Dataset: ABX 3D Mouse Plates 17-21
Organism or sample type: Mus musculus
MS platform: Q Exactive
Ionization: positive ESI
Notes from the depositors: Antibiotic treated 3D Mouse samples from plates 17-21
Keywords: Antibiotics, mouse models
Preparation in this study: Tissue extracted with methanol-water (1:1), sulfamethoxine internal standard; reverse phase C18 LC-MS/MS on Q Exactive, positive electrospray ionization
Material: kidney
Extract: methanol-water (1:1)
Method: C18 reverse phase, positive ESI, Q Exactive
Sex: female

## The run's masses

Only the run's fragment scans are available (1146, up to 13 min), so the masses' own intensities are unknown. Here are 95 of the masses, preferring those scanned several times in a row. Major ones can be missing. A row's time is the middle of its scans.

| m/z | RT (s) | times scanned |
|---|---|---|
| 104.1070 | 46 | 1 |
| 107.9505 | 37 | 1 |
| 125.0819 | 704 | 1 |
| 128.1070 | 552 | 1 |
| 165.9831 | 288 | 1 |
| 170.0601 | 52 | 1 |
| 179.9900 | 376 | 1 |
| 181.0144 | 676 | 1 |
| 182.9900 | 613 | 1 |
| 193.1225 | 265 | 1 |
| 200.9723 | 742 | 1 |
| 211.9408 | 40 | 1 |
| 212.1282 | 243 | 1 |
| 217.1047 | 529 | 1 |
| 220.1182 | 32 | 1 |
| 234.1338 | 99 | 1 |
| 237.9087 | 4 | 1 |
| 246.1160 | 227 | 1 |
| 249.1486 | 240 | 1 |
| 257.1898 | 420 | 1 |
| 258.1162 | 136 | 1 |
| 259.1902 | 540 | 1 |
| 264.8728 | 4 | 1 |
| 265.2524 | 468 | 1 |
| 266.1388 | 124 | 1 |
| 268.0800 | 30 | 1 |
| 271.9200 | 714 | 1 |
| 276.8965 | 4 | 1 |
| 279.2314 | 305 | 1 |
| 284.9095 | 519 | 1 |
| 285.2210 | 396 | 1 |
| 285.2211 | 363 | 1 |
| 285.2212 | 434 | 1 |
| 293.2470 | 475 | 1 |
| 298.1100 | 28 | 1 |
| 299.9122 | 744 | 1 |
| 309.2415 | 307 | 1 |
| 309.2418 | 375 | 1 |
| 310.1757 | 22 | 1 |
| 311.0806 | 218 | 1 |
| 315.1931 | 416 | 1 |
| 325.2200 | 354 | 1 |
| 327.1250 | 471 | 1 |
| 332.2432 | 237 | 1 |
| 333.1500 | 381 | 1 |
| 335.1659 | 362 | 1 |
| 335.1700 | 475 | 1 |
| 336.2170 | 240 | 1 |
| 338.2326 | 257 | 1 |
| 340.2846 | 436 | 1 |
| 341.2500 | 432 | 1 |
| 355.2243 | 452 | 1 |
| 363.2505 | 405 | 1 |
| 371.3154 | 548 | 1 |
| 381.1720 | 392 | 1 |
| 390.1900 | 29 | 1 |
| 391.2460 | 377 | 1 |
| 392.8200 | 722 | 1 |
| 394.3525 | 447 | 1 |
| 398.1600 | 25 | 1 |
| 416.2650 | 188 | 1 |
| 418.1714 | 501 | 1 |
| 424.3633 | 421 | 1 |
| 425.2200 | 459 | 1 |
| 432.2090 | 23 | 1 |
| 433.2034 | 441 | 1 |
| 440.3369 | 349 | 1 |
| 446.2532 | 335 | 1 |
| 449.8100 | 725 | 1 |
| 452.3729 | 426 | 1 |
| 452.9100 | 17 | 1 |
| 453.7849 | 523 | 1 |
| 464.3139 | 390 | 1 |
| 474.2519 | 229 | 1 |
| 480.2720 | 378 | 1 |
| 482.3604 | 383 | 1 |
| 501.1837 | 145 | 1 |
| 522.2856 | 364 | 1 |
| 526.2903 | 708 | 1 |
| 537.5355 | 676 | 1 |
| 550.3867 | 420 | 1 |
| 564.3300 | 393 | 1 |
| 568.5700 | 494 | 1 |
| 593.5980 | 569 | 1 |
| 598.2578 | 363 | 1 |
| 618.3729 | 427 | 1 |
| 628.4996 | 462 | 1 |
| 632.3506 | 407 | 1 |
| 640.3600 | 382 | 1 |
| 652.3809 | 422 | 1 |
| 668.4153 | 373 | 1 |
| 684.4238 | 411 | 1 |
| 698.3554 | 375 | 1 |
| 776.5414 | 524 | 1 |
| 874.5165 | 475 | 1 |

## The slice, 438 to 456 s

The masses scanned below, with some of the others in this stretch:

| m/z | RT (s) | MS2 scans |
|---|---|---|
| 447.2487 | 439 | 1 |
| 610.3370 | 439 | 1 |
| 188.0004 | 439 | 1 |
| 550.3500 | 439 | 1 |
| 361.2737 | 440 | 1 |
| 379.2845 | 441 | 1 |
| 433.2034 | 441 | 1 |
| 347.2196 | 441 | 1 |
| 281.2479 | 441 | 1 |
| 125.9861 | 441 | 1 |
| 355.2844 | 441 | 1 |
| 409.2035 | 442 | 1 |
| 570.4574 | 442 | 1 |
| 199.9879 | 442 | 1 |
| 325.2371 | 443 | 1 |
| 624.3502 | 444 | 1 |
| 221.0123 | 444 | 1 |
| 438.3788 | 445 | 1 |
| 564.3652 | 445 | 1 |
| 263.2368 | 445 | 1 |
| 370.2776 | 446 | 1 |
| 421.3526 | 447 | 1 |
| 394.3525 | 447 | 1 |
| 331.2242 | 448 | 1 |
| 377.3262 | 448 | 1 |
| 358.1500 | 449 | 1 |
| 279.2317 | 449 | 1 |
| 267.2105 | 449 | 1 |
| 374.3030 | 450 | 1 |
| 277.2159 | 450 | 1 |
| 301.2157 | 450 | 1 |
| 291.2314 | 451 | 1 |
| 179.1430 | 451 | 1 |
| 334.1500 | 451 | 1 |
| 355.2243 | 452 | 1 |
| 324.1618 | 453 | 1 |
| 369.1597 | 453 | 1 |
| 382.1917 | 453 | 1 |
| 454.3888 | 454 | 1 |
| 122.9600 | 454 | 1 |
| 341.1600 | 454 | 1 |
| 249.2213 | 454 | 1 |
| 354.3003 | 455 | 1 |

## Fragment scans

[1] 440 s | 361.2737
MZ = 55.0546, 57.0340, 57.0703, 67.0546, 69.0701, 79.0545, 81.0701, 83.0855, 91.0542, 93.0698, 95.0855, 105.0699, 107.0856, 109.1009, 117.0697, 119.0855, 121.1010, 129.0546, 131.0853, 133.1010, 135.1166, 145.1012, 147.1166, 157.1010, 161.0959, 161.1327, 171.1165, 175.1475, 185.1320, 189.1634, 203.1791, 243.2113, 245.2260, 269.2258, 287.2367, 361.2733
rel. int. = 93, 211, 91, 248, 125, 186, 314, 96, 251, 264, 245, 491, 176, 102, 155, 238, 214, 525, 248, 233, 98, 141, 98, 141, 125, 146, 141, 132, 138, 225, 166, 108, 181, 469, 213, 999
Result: Likely the lipid MG 20:4 (C23H38O4, [M+H-H2O]+). (p = 0.71)

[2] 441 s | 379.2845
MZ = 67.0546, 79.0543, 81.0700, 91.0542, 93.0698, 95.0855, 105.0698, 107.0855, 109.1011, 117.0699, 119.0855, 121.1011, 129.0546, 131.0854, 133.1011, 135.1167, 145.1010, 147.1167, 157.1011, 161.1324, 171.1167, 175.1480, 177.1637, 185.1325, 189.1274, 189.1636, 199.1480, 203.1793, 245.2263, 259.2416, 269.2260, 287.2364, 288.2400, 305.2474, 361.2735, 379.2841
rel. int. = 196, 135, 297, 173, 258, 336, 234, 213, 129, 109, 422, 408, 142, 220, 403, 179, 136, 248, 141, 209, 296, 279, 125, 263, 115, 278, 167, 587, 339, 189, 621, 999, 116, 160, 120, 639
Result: Appears at about the same time as scan 1, and together they fit one molecule, C23H38O4, as [M+H-H2O]+ there and [M+H]+ here. That would make the ion C23H39O4+.

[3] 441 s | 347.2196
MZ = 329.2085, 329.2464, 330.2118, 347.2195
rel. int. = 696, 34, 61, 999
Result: Neutral losses: H2O to 329.2085. Ion C19H32NaO4+, likely [M+Na]+ of C19H32O4; structure open. (p = 0.81)

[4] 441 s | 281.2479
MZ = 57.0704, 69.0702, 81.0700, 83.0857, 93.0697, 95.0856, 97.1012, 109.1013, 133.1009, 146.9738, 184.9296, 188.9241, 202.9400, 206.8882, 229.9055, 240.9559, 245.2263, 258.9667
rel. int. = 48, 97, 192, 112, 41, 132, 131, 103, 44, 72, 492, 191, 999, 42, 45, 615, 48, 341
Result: Best ion formula, uncertain: C18H33O2+. Much of the strong signal is not assigned to this ion.

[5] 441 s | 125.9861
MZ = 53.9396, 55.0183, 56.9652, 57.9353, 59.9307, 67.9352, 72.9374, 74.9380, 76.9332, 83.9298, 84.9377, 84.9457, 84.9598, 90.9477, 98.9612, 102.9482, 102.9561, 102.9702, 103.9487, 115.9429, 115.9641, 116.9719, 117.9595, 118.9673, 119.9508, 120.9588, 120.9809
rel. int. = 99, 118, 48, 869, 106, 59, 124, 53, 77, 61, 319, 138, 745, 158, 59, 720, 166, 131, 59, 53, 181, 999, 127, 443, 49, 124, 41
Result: Likely inorganic or metal-containing ion. (p = 0.80)

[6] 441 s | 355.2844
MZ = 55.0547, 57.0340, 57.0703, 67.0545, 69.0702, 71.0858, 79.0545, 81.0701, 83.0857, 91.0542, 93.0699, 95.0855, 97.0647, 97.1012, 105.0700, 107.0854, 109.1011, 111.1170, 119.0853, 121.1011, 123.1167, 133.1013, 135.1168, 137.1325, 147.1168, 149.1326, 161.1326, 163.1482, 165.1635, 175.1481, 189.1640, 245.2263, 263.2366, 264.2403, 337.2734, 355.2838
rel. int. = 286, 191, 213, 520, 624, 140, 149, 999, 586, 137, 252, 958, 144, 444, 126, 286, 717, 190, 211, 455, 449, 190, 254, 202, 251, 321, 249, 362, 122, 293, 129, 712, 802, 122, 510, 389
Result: Neutral losses: H2O to 337.2734. Ion C21H39O4+, likely [M+H]+ of C21H38O4; structure open. (p = 0.97)

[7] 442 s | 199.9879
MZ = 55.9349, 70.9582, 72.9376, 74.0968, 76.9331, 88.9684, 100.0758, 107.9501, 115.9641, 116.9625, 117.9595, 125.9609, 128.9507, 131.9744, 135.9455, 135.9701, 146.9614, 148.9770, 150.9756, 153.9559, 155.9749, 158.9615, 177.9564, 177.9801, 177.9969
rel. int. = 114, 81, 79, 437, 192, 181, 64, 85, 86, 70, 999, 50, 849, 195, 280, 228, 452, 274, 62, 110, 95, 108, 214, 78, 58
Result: Likely inorganic or metal-containing ion. (p = 0.80)

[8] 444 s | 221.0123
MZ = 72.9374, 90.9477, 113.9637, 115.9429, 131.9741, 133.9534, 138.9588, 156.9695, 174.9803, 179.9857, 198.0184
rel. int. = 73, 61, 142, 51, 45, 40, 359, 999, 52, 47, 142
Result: Likely inorganic or metal-containing ion. (p = 0.80)

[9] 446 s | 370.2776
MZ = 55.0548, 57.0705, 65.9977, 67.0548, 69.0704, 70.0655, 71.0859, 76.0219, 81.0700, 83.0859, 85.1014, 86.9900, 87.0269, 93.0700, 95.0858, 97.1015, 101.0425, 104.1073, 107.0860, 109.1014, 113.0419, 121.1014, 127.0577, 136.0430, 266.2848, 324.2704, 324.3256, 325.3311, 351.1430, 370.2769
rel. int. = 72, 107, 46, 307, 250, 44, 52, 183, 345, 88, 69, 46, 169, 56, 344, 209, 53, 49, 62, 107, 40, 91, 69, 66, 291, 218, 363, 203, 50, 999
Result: By mass alone: 97.1015 C7H13+, 95.0858 C7H11+, 81.0700 C6H9+, 69.0704 C5H9+, 67.0548 C5H7+.

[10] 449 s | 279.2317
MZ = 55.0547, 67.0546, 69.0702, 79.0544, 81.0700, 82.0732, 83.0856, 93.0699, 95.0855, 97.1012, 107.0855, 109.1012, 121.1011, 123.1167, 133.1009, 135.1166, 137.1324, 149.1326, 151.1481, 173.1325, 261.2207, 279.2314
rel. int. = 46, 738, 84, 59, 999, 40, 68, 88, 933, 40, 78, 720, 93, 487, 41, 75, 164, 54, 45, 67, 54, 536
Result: Assigned product ions: 109.1012 C8H13+, 95.0855 C7H11+, 81.0700 C6H9+, 67.0546 C5H7+. Ion formula C18H31O2+; adduct and structure open. (p = 1.00)

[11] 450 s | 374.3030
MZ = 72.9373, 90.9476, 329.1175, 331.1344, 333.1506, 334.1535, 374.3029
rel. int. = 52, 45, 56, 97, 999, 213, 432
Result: Ion formula C22H41NNaO2+; adduct and structure open. Another ion of the same compound would help confirm this. Much of the strong signal is not assigned to this ion.

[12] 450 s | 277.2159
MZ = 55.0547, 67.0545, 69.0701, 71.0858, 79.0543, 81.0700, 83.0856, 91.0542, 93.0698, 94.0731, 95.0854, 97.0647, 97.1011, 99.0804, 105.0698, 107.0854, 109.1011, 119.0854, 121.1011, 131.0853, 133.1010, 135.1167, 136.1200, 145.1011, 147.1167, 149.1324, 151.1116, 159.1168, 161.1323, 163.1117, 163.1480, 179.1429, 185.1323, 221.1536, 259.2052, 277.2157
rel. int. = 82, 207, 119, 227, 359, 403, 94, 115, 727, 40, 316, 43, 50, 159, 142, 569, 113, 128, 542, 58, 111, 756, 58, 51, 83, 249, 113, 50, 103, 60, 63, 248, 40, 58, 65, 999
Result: Peaks explained: 135.1167 C10H15+, 107.0854 C8H11+, 93.0698 C7H9+. Ion formula C18H29O2+; adduct and structure open. (p = 1.00)

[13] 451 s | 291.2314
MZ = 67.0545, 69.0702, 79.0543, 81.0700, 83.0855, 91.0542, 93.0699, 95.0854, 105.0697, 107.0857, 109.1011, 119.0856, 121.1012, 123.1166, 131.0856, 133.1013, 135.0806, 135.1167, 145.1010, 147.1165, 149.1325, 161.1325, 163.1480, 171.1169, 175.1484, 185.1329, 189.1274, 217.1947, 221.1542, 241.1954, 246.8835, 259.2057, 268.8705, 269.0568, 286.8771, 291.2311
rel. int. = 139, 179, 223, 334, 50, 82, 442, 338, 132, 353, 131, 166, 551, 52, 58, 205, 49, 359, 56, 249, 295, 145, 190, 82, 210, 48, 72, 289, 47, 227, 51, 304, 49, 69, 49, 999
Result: Ion formula C19H31O2+; adduct and structure open. (p = 1.00) Likely class: Fatty Acyls.

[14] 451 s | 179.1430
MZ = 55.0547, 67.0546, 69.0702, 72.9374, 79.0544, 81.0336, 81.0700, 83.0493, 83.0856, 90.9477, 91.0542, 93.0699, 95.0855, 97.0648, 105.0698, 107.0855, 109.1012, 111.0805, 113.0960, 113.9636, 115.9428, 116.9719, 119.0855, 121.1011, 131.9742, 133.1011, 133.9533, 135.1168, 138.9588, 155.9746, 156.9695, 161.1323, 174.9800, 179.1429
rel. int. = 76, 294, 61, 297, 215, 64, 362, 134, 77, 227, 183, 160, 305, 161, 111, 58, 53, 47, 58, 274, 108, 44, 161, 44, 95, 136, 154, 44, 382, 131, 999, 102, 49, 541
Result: Neutral losses: H2O to 161.1323, C2H6O to 133.1011. Ion formula C12H19O+; adduct and structure open.

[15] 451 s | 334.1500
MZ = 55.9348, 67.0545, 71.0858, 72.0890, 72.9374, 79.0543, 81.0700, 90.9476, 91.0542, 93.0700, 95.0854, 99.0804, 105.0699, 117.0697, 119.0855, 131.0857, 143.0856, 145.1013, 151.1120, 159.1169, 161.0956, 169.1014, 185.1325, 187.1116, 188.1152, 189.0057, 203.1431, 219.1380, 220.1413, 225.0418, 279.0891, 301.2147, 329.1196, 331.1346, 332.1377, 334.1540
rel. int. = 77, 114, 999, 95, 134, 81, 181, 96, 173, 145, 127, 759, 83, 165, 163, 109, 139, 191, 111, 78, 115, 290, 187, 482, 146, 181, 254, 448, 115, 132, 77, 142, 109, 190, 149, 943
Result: By mass alone: 117.0697 C9H9+, 99.0804 C6H11O+, 91.0542 C7H7+, 81.0700 C6H9+, 71.0858 C5H11+. Often a marker: 91.0542 (benzyl or tropylium); isomers are possible.

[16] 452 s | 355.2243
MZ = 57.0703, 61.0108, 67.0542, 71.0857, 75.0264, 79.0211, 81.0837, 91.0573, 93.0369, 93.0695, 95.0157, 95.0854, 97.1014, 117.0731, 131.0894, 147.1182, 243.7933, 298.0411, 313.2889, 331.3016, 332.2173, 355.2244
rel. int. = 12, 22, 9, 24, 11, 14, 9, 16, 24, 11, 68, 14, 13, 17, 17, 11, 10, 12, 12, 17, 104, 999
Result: Best ion formula, uncertain: C21H32NaO3+. Another ion of the same compound would help confirm this.

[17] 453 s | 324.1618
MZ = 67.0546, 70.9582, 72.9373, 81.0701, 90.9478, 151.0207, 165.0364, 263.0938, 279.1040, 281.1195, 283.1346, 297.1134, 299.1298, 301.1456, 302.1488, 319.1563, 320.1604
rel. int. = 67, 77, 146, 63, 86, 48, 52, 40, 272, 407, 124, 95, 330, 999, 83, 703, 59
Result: Neutral losses: C2H7N to 279.1040. By mass alone: 81.0701 C6H9+, 67.0546 C5H7+.

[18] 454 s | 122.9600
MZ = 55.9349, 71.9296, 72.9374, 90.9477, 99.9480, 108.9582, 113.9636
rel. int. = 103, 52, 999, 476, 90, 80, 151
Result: Likely inorganic or metal-containing ion. (p = 0.80)

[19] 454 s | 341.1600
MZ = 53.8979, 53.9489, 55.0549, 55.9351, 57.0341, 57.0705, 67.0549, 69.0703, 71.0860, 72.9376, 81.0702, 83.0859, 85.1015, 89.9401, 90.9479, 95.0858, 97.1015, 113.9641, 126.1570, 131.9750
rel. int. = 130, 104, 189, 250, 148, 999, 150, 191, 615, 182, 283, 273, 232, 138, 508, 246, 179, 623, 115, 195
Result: By mass alone: 95.0858 C7H11+, 83.0859 C6H11+, 81.0702 C6H9+, 71.0860 C5H11+, 57.0705 C4H9+.

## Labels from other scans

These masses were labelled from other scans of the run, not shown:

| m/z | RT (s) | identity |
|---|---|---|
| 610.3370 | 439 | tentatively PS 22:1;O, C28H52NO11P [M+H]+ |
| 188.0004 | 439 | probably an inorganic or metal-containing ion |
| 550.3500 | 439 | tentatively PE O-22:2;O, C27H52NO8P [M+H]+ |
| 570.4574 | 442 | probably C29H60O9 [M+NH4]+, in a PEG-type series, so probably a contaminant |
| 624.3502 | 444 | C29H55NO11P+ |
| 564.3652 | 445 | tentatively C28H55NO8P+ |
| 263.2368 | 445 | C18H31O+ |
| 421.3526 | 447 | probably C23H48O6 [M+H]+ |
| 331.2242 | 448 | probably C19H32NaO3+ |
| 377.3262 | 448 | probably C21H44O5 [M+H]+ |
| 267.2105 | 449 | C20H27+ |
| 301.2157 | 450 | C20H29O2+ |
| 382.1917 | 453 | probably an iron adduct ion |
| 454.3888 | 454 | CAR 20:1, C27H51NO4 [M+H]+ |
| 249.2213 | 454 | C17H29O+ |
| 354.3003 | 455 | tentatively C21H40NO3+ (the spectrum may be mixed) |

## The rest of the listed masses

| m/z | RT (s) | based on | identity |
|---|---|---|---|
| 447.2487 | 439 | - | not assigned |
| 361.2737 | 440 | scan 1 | likely MG 20:4, C23H38O4 [M+H-H2O]+ |
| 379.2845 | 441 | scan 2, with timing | probably [M+H]+ of the molecule that gives 361.2737 (likely MG 20:4) |
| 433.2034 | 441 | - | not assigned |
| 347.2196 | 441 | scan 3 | probably C19H32O4 [M+Na]+ |
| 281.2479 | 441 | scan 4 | tentatively C18H33O2+ (the spectrum may be mixed) |
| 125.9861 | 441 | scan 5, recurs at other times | probably an inorganic or metal-containing ion (perhaps background, or a peak's tail) |
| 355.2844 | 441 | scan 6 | probably C21H38O4 [M+H]+ |
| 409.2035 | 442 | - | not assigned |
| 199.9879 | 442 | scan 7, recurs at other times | probably an inorganic or metal-containing ion (perhaps background, or a peak's tail) |
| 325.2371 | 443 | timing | probably [M+H]+ of the molecule that gives 347.2196 (C19H32O4) |
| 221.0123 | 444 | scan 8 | probably an inorganic or metal-containing ion |
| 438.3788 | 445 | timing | probably [M+NH4]+ of the molecule that gives 421.3526 (C23H48O6) |
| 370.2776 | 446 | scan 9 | not assigned |
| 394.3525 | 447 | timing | probably [M+NH4]+ of the molecule that gives 377.3262 (C21H44O5) |
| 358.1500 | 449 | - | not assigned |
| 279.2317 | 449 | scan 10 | C18H31O2+ |
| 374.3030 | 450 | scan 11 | probably C22H41NNaO2+ (the spectrum may be mixed) |
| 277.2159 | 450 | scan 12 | C18H29O2+ |
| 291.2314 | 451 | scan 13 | C19H31O2+ |
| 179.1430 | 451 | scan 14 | probably C12H19O+ |
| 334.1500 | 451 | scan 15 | not assigned |
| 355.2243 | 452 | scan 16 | tentatively C21H32NaO3+ |
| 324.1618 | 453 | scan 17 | not assigned |
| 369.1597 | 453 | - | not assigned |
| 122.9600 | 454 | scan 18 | probably an inorganic or metal-containing ion |
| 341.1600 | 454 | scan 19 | not assigned |

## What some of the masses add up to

- At 440 s, 2 masses probably come from one molecule, likely MG 20:4 (C23H38O4): 361.2737 [M+H-H2O]+ and 379.2845 [M+H]+.
- At 441 s, 2 masses probably come from one molecule, C19H32O4: 347.2196 [M+Na]+ and 325.2371 [M+H]+.
- At 447 s, 2 masses probably come from one molecule, C23H48O6: 421.3526 [M+H]+ and 438.3788 [M+NH4]+.
- At 448 s, 2 masses probably come from one molecule, C21H44O5: 377.3262 [M+H]+ and 394.3525 [M+NH4]+.